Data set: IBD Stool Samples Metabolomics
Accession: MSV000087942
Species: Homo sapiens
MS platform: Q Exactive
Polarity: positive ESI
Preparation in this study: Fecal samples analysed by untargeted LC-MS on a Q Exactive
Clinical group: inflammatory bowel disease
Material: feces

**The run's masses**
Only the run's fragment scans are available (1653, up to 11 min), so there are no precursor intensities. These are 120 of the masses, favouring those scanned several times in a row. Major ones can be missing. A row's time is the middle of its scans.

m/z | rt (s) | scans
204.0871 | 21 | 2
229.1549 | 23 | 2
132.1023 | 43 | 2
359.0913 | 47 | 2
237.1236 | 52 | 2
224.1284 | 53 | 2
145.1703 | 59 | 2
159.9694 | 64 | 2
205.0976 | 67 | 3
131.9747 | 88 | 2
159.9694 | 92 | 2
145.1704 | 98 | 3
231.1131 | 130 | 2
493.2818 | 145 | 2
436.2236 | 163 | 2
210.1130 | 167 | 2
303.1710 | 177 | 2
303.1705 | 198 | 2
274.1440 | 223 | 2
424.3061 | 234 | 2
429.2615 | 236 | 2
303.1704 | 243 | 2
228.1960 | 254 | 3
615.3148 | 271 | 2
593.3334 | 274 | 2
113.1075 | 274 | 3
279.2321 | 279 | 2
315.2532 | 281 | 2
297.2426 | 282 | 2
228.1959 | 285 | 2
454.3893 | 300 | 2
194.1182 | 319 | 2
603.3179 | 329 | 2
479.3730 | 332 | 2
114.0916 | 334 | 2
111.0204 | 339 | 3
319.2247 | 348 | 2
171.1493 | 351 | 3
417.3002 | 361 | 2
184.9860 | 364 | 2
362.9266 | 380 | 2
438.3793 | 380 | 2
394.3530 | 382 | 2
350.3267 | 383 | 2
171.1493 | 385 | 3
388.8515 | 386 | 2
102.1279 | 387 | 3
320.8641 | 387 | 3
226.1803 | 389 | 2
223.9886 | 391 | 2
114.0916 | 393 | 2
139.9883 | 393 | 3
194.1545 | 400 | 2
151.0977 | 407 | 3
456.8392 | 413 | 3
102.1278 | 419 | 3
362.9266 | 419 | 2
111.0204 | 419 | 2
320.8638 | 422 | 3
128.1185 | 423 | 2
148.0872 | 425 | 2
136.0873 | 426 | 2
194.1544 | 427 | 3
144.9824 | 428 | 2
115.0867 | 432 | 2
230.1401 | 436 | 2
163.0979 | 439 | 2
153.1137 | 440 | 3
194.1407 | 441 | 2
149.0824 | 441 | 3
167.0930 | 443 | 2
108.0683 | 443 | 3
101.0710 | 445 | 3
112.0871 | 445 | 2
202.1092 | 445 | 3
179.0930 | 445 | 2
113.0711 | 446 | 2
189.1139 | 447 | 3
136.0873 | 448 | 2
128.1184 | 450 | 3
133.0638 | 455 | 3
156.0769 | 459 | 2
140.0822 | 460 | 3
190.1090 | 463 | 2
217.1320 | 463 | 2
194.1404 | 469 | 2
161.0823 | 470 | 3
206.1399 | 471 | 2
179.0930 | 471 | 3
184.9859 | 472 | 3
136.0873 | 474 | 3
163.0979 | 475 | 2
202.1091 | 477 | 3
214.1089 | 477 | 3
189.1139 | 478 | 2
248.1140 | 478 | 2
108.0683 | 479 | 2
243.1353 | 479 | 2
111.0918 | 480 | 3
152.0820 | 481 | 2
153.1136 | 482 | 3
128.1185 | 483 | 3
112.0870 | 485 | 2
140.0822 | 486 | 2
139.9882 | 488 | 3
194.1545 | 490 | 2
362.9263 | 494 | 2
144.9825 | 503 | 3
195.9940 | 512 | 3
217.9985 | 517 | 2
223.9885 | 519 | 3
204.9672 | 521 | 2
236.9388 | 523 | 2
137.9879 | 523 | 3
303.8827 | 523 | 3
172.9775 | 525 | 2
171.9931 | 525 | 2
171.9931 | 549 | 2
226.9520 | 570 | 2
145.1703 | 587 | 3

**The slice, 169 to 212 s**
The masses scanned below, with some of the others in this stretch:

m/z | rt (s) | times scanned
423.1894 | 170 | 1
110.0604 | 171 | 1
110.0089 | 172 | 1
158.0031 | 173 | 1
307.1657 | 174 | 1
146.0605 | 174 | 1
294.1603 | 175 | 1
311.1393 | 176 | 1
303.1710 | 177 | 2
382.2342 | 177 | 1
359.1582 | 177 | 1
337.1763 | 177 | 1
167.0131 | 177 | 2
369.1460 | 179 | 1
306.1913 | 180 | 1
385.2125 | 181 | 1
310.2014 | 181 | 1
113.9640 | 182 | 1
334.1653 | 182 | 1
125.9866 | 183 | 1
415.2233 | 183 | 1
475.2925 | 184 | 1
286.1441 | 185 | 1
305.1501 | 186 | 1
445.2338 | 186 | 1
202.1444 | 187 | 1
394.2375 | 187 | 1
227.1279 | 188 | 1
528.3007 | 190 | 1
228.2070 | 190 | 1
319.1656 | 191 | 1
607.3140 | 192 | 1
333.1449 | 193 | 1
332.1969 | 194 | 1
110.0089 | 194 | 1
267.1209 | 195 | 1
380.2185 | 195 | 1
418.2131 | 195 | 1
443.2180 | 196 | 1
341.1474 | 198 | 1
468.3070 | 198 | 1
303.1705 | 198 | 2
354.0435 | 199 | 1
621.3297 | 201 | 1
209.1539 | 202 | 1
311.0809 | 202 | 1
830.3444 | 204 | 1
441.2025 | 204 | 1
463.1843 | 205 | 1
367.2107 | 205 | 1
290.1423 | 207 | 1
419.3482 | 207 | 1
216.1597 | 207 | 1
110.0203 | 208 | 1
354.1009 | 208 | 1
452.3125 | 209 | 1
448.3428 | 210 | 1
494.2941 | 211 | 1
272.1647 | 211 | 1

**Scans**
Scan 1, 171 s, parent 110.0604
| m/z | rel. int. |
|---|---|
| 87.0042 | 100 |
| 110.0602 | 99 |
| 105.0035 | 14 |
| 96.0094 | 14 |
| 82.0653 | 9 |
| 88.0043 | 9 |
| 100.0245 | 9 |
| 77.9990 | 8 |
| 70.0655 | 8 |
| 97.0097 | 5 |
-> Best ion formula, uncertain: C6H8NO+. Possibly formed in the source. Some main peaks are unassigned, so the spectrum may be mixed.

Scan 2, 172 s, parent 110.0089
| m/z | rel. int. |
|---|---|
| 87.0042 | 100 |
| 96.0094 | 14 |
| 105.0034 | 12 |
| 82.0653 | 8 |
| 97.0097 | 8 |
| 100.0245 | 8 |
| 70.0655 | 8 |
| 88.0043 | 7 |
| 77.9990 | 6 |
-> Probably not a sample metabolite as such: magnesium adduct ion, MgC3H4NO2+. (p = 0.94)

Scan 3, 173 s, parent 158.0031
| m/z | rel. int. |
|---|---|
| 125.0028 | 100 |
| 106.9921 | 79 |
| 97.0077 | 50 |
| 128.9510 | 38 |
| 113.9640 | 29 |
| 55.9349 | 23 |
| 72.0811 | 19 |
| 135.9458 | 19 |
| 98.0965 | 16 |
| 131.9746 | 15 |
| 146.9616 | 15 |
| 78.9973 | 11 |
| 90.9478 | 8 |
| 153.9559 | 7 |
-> Unknown.

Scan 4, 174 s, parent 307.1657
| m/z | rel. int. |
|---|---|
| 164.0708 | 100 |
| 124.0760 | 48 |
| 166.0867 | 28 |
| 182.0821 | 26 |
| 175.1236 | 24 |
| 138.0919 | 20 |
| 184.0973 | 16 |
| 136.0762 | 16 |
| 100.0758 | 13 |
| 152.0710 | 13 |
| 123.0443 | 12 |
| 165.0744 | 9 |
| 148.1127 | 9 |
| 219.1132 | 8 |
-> Best ion formula, uncertain: C16H23N2O4+. A better scan would help confirm this. (p = 0.76).
Fragment ions: 219.1132 C12H15N2O2+ loss of C4H8O2; 184.0973 C9H14NO3+; 182.0821 C9H12NO3+; 175.1236 C11H15N2+; 166.0867 C9H12NO2+; 164.0708 C9H10NO2+; 152.0710 C8H10NO2+; 148.1127 C10H14N+; 138.0919 C8H12NO+; 136.0762 C8H10NO+; 124.0760 C7H10NO+; 123.0443 C7H7O2+; 100.0758 C5H10NO+

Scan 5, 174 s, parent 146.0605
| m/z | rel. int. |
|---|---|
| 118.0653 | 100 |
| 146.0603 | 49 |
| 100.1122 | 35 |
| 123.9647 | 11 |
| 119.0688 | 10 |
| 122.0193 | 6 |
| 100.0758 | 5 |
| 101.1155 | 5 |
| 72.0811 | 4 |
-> The ion is C9H8NO+. (p = 1.00). Likely class: Indoles and derivatives.
Fragment ions: 146.0603 C9H8NO+ precursor; 118.0653 C8H8N+ loss of CO

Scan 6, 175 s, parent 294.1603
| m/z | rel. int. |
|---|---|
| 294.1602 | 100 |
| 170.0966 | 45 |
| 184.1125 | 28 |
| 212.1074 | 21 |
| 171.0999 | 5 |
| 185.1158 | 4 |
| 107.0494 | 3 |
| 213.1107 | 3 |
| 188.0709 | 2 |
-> [M+H]+ of ondansetron (C18H19N3O); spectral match. Cc1nccn1CC1CCc2c(c3ccccc3n2C)C1=O No standard was run, so an isomer is possible. (Organoheterocyclic compounds / Indoles and derivatives).
Fragment ions: 294.1602 C18H20N3O+ precursor; 212.1074 C14H14NO+ from *CC1CCc2c(c3ccccc3n2C)C1=O; 184.1125 C13H14N+; 170.0966 C12H12N+

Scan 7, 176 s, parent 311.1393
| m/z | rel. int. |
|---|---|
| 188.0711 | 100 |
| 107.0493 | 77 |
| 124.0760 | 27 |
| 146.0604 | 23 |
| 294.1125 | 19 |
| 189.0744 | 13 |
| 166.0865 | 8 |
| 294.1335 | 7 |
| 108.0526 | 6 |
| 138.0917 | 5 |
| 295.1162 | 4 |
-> Ion C18H19N2O3+, likely [M+H]+ of C18H18N2O3; structure open. (p = 0.99).
Fragment ions: 294.1125 C18H16NO3+ loss of NH3; 188.0711 C11H10NO2+; 166.0865 C9H12NO2+; 146.0604 C9H8NO+; 138.0917 C8H12NO+; 124.0760 C7H10NO+; 107.0493 C7H7O+

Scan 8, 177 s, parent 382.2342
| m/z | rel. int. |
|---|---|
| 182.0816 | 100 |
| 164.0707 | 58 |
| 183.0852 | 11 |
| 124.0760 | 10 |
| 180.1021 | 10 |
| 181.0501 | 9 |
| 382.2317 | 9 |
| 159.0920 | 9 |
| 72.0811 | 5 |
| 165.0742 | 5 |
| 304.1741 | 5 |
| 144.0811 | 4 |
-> By mass alone: 159.0920 C10H11N2+, 124.0760 C7H10NO+, 72.0811 C4H10N+. Formula candidates: C19H32N3O5+ 0.47.

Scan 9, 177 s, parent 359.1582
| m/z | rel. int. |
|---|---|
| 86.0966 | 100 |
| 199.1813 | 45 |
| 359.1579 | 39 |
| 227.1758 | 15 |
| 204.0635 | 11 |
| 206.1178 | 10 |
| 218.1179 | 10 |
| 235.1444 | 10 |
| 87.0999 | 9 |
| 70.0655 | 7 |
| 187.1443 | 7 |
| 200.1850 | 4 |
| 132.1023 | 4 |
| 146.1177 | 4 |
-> Ion C17H24N2NaO5+, likely [M+Na]+ of C17H24N2O5; structure open. A better scan would help confirm this. (p = 0.73).
Fragment ions: 359.1579 C17H24N2NaO5+ precursor; 235.1444 C13H19N2O2+; 218.1179 C13H16NO2+; 206.1178 C12H16NO2+; 204.0635 C9H11NNaO3+; 187.1443 C9H19N2O2+; 146.1177 C7H16NO2+; 132.1023 C6H14NO2+; 86.0966 C5H12N+; 70.0655 C4H8N+

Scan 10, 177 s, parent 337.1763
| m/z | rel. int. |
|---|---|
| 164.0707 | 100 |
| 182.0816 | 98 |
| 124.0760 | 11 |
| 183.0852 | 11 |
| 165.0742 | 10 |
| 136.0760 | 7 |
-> Elutes with scan 9, and together they fit one molecule, C17H24N2O5, as [M+Na]+ there and [M+H]+ here. So this ion is probably C17H25N2O5+.
Fragment ions: 182.0816 C9H12NO3+; 164.0707 C9H10NO2+; 136.0760 C8H10NO+; 124.0760 C7H10NO+

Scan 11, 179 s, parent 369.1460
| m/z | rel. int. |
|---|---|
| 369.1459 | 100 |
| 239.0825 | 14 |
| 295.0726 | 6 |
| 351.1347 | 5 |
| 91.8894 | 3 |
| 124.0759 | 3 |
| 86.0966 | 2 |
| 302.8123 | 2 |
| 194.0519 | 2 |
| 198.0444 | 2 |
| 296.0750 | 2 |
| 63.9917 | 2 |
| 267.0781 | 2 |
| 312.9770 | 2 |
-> Neutral losses: H2O to 351.1347. By mass alone: 124.0759 C7H10NO+, 86.0966 C5H12N+. Often a marker: 86.0966 (leucine or isoleucine immonium); isomers are possible.

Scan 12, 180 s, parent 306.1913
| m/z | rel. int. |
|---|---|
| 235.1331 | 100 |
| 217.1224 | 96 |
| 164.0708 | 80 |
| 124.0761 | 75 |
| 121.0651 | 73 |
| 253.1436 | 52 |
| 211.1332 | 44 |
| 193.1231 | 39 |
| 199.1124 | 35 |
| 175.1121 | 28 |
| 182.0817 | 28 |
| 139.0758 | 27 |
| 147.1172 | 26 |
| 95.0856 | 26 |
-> The ion is C14H28NO6+. (p = 0.99).
Fragment ions: 253.1436 C14H21O4+ loss of 2 H2O + NH3; 235.1331 C14H19O3+; 217.1224 C14H17O2+; 211.1332 C12H19O3+; 193.1231 C12H17O2+; 175.1121 C12H15O+; 164.0708 C9H10NO2+; 147.1172 C11H15+; 139.0758 C8H11O2+; 121.0651 C8H9O+; 95.0856 C7H11+

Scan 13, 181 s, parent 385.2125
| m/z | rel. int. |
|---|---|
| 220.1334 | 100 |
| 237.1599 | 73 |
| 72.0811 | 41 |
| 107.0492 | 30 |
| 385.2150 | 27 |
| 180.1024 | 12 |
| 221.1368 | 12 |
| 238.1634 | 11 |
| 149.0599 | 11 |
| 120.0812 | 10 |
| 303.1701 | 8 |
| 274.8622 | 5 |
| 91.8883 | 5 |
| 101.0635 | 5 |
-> The ion is C22H29N2O4+. (p = 0.98).
Fragment ions: 385.2150 C22H29N2O4+ precursor; 303.1701 C17H23N2O3+ loss of C5H6O; 237.1599 C13H21N2O2+; 220.1334 C13H18NO2+; 180.1024 C10H14NO2+; 149.0599 C9H9O2+; 120.0812 C8H10N+; 107.0492 C7H7O+; 72.0811 C4H10N+

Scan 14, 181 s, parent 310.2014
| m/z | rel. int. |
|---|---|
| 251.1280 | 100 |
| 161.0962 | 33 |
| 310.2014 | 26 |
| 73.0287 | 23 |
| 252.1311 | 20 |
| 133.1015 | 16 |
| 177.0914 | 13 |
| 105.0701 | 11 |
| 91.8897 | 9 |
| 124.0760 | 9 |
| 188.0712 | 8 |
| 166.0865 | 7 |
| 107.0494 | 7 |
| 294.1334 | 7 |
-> Ion C17H28NO4+, likely [M]+ of C17H28NO4; structure open. (p = 0.86).
Fragment ions: 310.2014 C17H28NO4+ precursor; 251.1280 C14H19O4+ loss of C3H9N; 177.0914 C11H13O2+; 166.0865 C9H12NO2+; 161.0962 C11H13O+; 133.1015 C10H13+; 124.0760 C7H10NO+; 107.0494 C7H7O+; 105.0701 C8H9+; 73.0287 C3H5O2+

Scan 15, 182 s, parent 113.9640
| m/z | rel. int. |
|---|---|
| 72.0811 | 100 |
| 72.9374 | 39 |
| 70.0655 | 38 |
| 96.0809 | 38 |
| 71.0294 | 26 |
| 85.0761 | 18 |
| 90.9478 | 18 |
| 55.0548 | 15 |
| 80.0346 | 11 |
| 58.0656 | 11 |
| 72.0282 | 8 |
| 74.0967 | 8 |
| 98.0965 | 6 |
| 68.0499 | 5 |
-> Unknown.

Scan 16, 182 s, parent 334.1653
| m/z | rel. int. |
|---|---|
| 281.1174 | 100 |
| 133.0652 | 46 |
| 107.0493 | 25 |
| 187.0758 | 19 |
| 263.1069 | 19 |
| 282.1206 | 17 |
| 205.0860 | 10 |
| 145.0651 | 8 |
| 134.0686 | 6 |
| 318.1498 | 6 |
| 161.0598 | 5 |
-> Ion C18H24NO5+, likely [M+NH4]+ of C18H20O5; structure open. (p = 0.97).
Fragment ions: 281.1174 C18H17O3+ loss of 2 H2O + NH3; 263.1069 C18H15O2+; 205.0860 C12H13O3+; 187.0758 C12H11O2+; 161.0598 C10H9O2+; 145.0651 C10H9O+; 133.0652 C9H9O+; 107.0493 C7H7O+

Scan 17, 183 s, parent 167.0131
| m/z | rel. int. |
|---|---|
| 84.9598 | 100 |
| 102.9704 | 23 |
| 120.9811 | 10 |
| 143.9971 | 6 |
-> Likely inorganic or metal-containing ion. (p = 0.80)

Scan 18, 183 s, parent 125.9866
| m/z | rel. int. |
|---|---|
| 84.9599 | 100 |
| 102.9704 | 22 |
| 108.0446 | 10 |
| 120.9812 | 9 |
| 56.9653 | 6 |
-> Probably not a sample metabolite as such: calcium adduct ion, CaC3H4NO2+. (p = 0.65)

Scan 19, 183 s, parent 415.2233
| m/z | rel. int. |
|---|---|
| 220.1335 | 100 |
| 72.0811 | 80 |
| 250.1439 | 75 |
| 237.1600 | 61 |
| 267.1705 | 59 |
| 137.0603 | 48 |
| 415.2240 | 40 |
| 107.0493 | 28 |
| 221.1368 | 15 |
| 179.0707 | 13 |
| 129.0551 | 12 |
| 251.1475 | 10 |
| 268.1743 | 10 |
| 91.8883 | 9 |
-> Ion C23H31N2O5+, likely [M+H]+ of C23H30N2O5; structure open. (p = 0.98). Likely class: Phenols.
Fragment ions: 415.2240 C23H31N2O5+ precursor; 267.1705 C14H23N2O3+; 250.1439 C14H20NO3+; 237.1600 C13H21N2O2+; 220.1335 C13H18NO2+; 179.0707 C10H11O3+; 137.0603 C8H9O2+; 129.0551 C6H9O3+; 107.0493 C7H7O+; 72.0811 C4H10N+
Structure candidates for C23H30N2O5 [M+H]+, most likely first: COc1cc(CCC(=O)NCCCCNC(=O)CCc2ccc(O)cc2)ccc1O (in silico) (21%); something else (79%)

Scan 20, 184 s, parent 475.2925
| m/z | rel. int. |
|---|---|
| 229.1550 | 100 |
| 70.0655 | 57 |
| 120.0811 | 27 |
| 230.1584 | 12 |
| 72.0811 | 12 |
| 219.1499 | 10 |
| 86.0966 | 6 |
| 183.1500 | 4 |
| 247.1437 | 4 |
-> Ion C25H39N4O5+, likely [M+H]+ of C25H38N4O5; structure open. (p = 1.00). Likely class: Polypeptides.
Fragment ions: 247.1437 C14H19N2O2+; 229.1550 C11H21N2O3+; 219.1499 C13H19N2O+; 183.1500 C10H19N2O+; 120.0811 C8H10N+; 86.0966 C5H12N+; 72.0811 C4H10N+; 70.0655 C4H8N+
Structure candidates for C25H38N4O5 [M+H]+, most likely first: CCC(C)C(NC(=O)C1CCCN1C(=O)C(Cc1ccccc1)NC(=O)C(N)C(C)C)C(=O)O (in silico) (8%); CC(C)CC(NC(=O)C1CCCN1C(=O)C(Cc1ccccc1)NC(=O)C(N)C(C)C)C(=O)O (in silico) (7%); something else (85%)

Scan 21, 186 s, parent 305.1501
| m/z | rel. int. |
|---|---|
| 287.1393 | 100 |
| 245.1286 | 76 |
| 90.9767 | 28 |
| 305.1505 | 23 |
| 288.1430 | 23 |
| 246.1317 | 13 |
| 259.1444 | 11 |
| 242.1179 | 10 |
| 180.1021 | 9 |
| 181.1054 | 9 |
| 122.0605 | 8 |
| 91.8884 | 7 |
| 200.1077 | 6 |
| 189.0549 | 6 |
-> Ion C16H21N2O4+, likely [M+H]+ of C16H20N2O4; structure open. (p = 0.95). Likely class: Pyrrolines.
Fragment ions: 305.1505 C16H21N2O4+ precursor; 287.1393 C16H19N2O3+ loss of H2O; 259.1444 C15H19N2O2+ loss of CH2O2; 245.1286 C14H17N2O2+ loss of C2H4O2; 242.1179 C15H16NO2+ loss of CH5NO2; 200.1077 C13H14NO+; 189.0549 C11H9O3+; 180.1021 C10H14NO2+; 122.0605 C7H8NO+
Structure candidates for C16H20N2O4 [M+H]+, most likely first: CCC1=C(C=C2NC(=O)C(CCC(=O)O)=C2C)NC(=O)C1C (14%); CCC1C(=O)NC(C=C2NC(=O)C(CCC(=O)O)=C2C)=C1C (14%); something else (72%)

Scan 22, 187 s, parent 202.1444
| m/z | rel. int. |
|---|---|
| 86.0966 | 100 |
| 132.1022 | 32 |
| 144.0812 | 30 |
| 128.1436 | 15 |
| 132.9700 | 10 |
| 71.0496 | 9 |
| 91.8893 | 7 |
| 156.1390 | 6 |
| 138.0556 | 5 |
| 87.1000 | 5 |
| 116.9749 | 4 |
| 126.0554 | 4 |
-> Ion C10H20NO3+, likely [M+H]+ of C10H19NO3; structure open. (p = 0.92). Likely class: Carboxylic acids and derivatives.
Fragment ions: 156.1390 C9H18NO+ loss of CH2O2; 132.1022 C6H14NO2+ loss of C4H6O; 128.1436 C8H18N+ loss of C2H2O3; 86.0966 C5H12N+; 71.0496 C4H7O+

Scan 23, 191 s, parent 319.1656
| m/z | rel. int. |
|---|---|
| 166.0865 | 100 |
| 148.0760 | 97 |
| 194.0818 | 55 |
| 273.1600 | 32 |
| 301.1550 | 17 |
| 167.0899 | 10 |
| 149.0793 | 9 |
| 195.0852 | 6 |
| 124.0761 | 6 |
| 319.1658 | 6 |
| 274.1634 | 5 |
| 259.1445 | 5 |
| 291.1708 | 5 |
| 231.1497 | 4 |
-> Ion C17H23N2O4+, likely [M+H]+ of C17H22N2O4; structure open. (p = 0.96).
Fragment ions: 319.1658 C17H23N2O4+ precursor; 301.1550 C17H21N2O3+ loss of H2O; 291.1708 C16H23N2O3+ loss of CO; 273.1600 C16H21N2O2+ loss of CH2O2; 259.1445 C15H19N2O2+ loss of C2H4O2; 231.1497 C14H19N2O+ loss of C3H4O3; 194.0818 C10H12NO3+; 166.0865 C9H12NO2+; 148.0760 C9H10NO+; 124.0761 C7H10NO+

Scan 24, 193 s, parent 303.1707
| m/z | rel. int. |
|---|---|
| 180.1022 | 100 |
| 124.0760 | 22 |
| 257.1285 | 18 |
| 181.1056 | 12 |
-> Best ion formula, uncertain: C17H23N2O3+. (p = 0.53).
Fragment ions: 257.1285 C15H17N2O2+ loss of C2H6O; 180.1022 C10H14NO2+; 124.0760 C7H10NO+

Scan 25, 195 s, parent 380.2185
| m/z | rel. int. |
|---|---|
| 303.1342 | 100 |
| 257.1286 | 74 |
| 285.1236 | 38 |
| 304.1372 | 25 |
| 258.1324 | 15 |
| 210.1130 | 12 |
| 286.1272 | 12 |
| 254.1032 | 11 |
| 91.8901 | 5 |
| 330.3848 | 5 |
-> Best ion formula, uncertain: C19H30N3O5+. (p = 0.82).
Fragment ions: 303.1342 C16H19N2O4+; 285.1236 C16H17N2O3+; 254.1032 C12H16NO5+; 210.1130 C11H16NO3+

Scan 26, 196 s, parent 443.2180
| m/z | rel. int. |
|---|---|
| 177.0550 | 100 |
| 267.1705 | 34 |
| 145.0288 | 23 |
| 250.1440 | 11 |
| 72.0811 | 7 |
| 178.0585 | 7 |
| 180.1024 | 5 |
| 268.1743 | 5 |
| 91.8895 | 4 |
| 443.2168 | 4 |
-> Level 3: related to the [M+H]+ ion of Diferuloyl putrescine, COc1cc(C=CC(=O)NCCCCNC(=O)C=Cc2ccc(O)c(OC)c2)ccc1O, with +H2 (+2.0157 Da). So [M+H]+ of C24H30N2O6. Likely change: two more hydrogens (a reduced form). Treat the relationship as a lead only.
Fragment ions: 443.2168 C24H31N2O6+ precursor; 267.1705 C14H23N2O3+; 250.1440 C14H20NO3+; 177.0550 C10H9O3+; 145.0288 C9H5O2+

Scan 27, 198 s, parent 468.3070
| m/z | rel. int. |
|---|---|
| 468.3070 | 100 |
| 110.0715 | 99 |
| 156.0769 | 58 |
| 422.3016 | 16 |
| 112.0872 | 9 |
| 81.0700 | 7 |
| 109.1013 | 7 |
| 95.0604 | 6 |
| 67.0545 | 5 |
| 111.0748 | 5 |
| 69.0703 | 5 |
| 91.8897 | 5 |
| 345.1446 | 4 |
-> Ion C24H42N3O6+, likely [M+H]+ of C24H41N3O6; structure open. (p = 0.92).
Fragment ions: 468.3070 C24H42N3O6+ precursor; 422.3016 C23H40N3O4+ loss of CH2O2; 156.0769 C6H10N3O2+; 112.0872 C5H10N3+; 110.0715 C5H8N3+; 109.1013 C8H13+; 95.0604 C5H7N2+; 81.0700 C6H9+; 69.0703 C5H9+; 67.0545 C5H7+

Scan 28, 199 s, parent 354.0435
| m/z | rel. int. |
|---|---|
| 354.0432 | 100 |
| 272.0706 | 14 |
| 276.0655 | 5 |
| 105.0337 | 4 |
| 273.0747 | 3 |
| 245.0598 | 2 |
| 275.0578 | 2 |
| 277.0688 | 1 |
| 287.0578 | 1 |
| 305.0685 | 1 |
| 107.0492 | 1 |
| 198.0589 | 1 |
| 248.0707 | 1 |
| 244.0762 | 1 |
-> Ion C18H12NO5S+, likely [M+H]+ of C18H11NO5S; structure open. (p = 0.96).
Fragment ions: 354.0432 C18H12NO5S+ precursor; 276.0655 C17H10NO3+ loss of CH2O2S; 275.0578 C17H9NO3+•; 272.0706 C18H10NO2+ loss of H2O3S; 248.0707 C16H10NO2+; 245.0598 C17H9O2+; 244.0762 C17H10NO+; 105.0337 C7H5O+
Structure candidates for C18H11NO5S [M+H]+, most likely first: 2-(1,3-dioxoinden-2-yl)quinoline-8-sulfonic acid, O=C1c2ccccc2C(=O)C1c1ccc2cccc(S(=O)(=O)O)c2n1 (34%); 9-hydroxy-3-oxo-1-phenylbenzo[f]isoindole-4-sulfonic acid, O=C1N=C(c2ccccc2)c2c1c(S(=O)(=O)O)c1ccccc1c2O (8%); 2-(1,3-dioxoinden-2-yl)quinoline-6-sulfonic acid, O=C1c2ccccc2C(=O)C1c1ccc2cc(S(=O)(=O)O)ccc2n1 (5%); something else (53%)

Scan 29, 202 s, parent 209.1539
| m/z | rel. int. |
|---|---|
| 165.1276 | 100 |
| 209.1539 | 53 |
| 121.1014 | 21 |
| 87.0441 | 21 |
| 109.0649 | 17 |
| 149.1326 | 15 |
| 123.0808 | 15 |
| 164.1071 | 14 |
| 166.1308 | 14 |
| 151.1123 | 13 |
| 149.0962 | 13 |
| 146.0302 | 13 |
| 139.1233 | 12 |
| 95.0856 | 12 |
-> The ion is C13H21O2+. (p = 0.98).
Fragment ions: 209.1539 C13H21O2+ precursor; 165.1276 C11H17O+ loss of C2H4O; 151.1123 C10H15O+ loss of C3H6O; 149.1326 C11H17+ loss of C2H4O2; 149.0962 C10H13O+ loss of C3H8O; 123.0808 C8H11O+ loss of C5H10O; 121.1014 C9H13+ loss of C4H8O2; 109.0649 C7H9O+; 95.0856 C7H11+; 87.0441 C4H7O2+
Structure candidates for C13H20O2 [M+H]+, most likely first: CC1=C(C(=O)CC(C)O)C(C)(C)CC=C1 (14%); 8-(3-methylbut-2-enyl)-1,4-dioxaspiro[4.5]dec-7-ene, CC(C)=CCC1=CCC2(CC1)OCCO2 (3%); something else (83%)

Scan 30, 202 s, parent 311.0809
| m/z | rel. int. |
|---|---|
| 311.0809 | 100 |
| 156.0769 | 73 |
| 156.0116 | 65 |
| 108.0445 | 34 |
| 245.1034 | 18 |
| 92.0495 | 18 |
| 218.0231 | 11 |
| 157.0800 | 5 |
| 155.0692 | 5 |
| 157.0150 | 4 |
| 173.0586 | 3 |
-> Level 2: Sulfadimethoxine | C12H14N4O4S | [M+H]+ | COc1cc(NS(=O)(=O)c2ccc(N)cc2)nc(OC)n1 Alternative with the same formula: Sulfadoxine (COc1ncnc(NS(=O)(=O)c2ccc(N)cc2)c1OC).
Fragment ions: 311.0809 C12H15N4O4S+ precursor; 245.1034 C12H13N4O2+ loss of H2O2S; 218.0231 C6H8N3O4S+ loss of C6H7N; 156.0769 C6H10N3O2+; 156.0116 C6H6NO2S+; 108.0445 C6H6NO+; 92.0495 C6H6N+

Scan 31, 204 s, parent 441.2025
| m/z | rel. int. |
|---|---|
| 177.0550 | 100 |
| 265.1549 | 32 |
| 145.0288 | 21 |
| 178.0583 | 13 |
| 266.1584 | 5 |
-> Level 2: Diferuloyl putrescine | C24H28N2O6 | [M+H]+ | COc1cc(C=CC(=O)NCCCCNC(=O)C=Cc2ccc(O)c(OC)c2)ccc1O.
Fragment ions: 265.1549 C14H21N2O3+ from *NCCCCNC(=O)C=Cc1ccc(O)c(OC)c1; 177.0550 C10H9O3+ feruloyl acylium; 145.0288 C9H5O2+

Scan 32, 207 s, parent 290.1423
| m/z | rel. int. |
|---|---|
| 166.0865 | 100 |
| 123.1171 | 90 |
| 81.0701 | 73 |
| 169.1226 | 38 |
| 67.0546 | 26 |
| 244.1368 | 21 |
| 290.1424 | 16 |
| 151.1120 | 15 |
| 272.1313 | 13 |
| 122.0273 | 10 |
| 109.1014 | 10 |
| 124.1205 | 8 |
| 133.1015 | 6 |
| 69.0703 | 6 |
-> Ion C13H24NO4S+, likely [M+H]+ of C13H23NO4S; structure open. (p = 0.75). Likely class: Carboxylic acids and derivatives.
Fragment ions: 290.1424 C13H24NO4S+ precursor; 272.1313 C13H22NO3S+ loss of H2O; 244.1368 C12H22NO2S+ loss of CH2O2; 169.1226 C10H17O2+; 166.0865 C9H12NO2+; 151.1120 C10H15O+; 133.1015 C10H13+; 123.1171 C9H15+; 122.0273 C3H8NO2S+; 109.1014 C8H13+; 81.0701 C6H9+; 69.0703 C5H9+; 67.0546 C5H7+

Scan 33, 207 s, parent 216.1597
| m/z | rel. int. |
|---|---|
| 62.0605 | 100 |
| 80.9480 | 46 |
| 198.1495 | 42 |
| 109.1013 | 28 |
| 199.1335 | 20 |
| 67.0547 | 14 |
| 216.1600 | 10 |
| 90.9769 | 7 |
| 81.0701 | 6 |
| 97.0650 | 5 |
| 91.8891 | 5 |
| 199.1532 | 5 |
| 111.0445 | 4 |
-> Ion C11H22NO3+, likely [M+H]+ of C11H21NO3; structure open. (p = 0.94). Likely class: Organonitrogen compounds.
Fragment ions: 216.1600 C11H22NO3+ precursor; 199.1335 C11H19O3+ loss of NH3; 198.1495 C11H20NO2+ loss of H2O; 111.0445 C6H7O2+; 109.1013 C8H13+; 97.0650 C6H9O+; 81.0701 C6H9+; 67.0547 C5H7+; 62.0605 C2H8NO+
Structure candidates for C11H21NO3 [M+H]+, most likely first: O=CCCCCCCCC(=O)NCCO (in silico) (11%); CC(=O)CCCCCCC(=O)NCCO (in silico) (7%); something else (82%)

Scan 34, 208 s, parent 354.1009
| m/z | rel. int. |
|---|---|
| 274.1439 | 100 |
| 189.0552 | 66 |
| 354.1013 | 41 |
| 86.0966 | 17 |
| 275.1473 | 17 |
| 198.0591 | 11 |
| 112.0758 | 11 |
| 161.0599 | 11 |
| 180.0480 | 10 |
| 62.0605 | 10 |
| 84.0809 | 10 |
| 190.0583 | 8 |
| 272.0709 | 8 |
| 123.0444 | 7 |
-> Ion C16H20NO6S+, likely [M+H]+ of C16H19NO6S; structure open. (p = 0.94).
Fragment ions: 354.1013 C16H20NO6S+ precursor; 274.1439 C16H20NO3+ loss of SO3; 198.0591 C9H12NO2S+; 189.0552 C11H9O3+; 180.0480 C9H10NOS+; 161.0599 C10H9O2+; 123.0444 C7H7O2+; 112.0758 C6H10NO+; 86.0966 C5H12N+; 84.0809 C5H10N+; 62.0605 C2H8NO+
Structure candidates for C16H19NO6S [M+H]+, most likely first: O=C(C=CC=Cc1ccc(O)c(OS(=O)(=O)O)c1)N1CCCCC1 (in silico) (8%); O=C(C=CC=Cc1ccc(OS(=O)(=O)O)c(O)c1)N1CCCCC1 (in silico) (7%); something else (85%)

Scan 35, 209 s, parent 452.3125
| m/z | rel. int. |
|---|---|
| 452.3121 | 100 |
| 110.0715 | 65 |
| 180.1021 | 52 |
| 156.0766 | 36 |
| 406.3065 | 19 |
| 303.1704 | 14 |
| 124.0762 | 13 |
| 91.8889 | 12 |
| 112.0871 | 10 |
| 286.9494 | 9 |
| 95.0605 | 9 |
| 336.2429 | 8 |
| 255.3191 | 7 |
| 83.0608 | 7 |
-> Ion C24H42N3O5+, likely [M+H]+ of C24H41N3O5; structure open. (p = 0.78).
Fragment ions: 452.3121 C24H42N3O5+ precursor; 406.3065 C23H40N3O3+ loss of CH2O2; 180.1021 C10H14NO2+; 156.0766 C6H10N3O2+; 124.0762 C7H10NO+; 112.0871 C5H10N3+; 110.0715 C5H8N3+; 95.0605 C5H7N2+; 83.0608 C4H7N2+
Structure candidates for C24H41N3O5 [M+H]+, most likely first: O=C(O)CCCCCCCCCCCCCCCCC(=O)NC(Cc1cnc[nH]1)C(=O)O (in silico) (12%); O=C(CCCCCCCC1OC1CCCCCCCCO)NC(Cc1cnc[nH]1)C(=O)O (in silico) (7%); something else (81%)

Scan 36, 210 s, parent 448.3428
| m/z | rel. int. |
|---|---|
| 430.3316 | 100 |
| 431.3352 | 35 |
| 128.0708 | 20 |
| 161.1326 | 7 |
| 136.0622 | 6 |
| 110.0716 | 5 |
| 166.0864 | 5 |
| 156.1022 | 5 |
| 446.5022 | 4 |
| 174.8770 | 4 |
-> The ion is C27H46NO4+. (p = 1.00). Likely class: Steroids and steroid derivatives.
Fragment ions: 430.3316 C27H44NO3+ loss of H2O; 166.0864 C9H12NO2+; 161.1326 C12H17+; 156.1022 C8H14NO2+; 128.0708 C6H10NO2+

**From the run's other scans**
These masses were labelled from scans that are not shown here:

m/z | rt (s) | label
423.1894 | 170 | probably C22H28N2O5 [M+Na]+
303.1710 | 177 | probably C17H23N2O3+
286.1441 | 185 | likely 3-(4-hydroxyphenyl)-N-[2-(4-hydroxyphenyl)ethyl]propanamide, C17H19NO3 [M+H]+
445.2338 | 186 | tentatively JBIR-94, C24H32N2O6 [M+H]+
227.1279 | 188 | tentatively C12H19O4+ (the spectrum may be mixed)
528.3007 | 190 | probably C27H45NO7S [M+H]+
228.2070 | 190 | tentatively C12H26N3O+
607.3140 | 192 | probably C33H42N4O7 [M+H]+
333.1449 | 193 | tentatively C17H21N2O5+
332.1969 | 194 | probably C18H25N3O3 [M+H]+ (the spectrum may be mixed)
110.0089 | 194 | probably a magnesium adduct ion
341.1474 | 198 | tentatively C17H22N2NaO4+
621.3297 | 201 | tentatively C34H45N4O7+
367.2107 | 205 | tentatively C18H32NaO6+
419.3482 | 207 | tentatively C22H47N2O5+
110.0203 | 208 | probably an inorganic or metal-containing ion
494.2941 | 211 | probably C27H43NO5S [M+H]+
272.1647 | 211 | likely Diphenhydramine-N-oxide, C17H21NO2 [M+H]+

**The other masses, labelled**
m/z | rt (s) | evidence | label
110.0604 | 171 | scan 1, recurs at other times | tentatively C6H8NO+ (the spectrum may be mixed) (perhaps background, or a peak's tail)
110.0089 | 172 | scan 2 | probably a magnesium adduct ion
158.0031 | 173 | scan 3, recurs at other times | not assigned (perhaps background, or a peak's tail)
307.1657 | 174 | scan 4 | tentatively C16H23N2O4+
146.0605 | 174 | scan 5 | C9H8NO+
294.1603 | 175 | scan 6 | putatively ondansetron, C18H19N3O [M+H]+
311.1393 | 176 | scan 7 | probably C18H18N2O3 [M+H]+
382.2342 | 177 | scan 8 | not assigned
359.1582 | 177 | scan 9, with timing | probably [M+Na]+ of the molecule that gives 337.1763 (C17H24N2O5)
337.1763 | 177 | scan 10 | probably C17H24N2O5 [M+H]+
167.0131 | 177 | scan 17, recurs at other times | probably an inorganic or metal-containing ion (perhaps background, or a peak's tail)
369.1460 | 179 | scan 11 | not assigned
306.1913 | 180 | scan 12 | C14H28NO6+
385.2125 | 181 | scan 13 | C22H29N2O4+
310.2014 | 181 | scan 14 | probably C17H28NO4 [M]+
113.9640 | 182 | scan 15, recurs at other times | not assigned (perhaps background, or a peak's tail)
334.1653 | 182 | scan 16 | probably C18H20O5 [M+NH4]+
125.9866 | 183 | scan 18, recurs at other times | probably a calcium adduct ion (perhaps background, or a peak's tail)
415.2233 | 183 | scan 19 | probably C23H30N2O5 [M+H]+
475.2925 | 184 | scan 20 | probably C25H38N4O5 [M+H]+
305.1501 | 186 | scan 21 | probably C16H20N2O4 [M+H]+
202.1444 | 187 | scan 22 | probably C10H19NO3 [M+H]+
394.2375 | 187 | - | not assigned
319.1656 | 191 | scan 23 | probably C17H22N2O4 [M+H]+
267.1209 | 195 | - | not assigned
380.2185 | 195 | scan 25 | tentatively C19H30N3O5+
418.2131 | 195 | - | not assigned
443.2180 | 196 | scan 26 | probably C24H30N2O6 [M+H]+
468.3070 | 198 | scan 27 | probably C24H41N3O6 [M+H]+
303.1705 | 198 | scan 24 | tentatively C17H23N2O3+
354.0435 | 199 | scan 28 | probably C18H11NO5S [M+H]+
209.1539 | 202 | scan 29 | C13H21O2+
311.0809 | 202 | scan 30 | putatively Sulfadimethoxine or an isomer, C12H14N4O4S [M+H]+, often an added standard
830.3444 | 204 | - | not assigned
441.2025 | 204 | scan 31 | putatively Diferuloyl putrescine, C24H28N2O6 [M+H]+
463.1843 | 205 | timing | probably [M+Na]+ of the molecule that gives 441.2025 (putatively Diferuloyl putrescine)
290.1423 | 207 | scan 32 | probably C13H23NO4S [M+H]+
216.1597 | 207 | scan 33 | probably C11H21NO3 [M+H]+
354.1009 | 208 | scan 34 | probably C16H19NO6S [M+H]+
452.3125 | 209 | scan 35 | probably C24H41N3O5 [M+H]+
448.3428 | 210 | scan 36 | C27H46NO4+

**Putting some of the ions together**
- At 177 s, 2 masses probably come from one molecule, C17H24N2O5: 337.1763 [M+H]+ and 359.1582 [M+Na]+.
- At 204 s, 2 masses probably come from one molecule, putatively Diferuloyl putrescine (C24H28N2O6): 441.2025 [M+H]+ and 463.1843 [M+Na]+.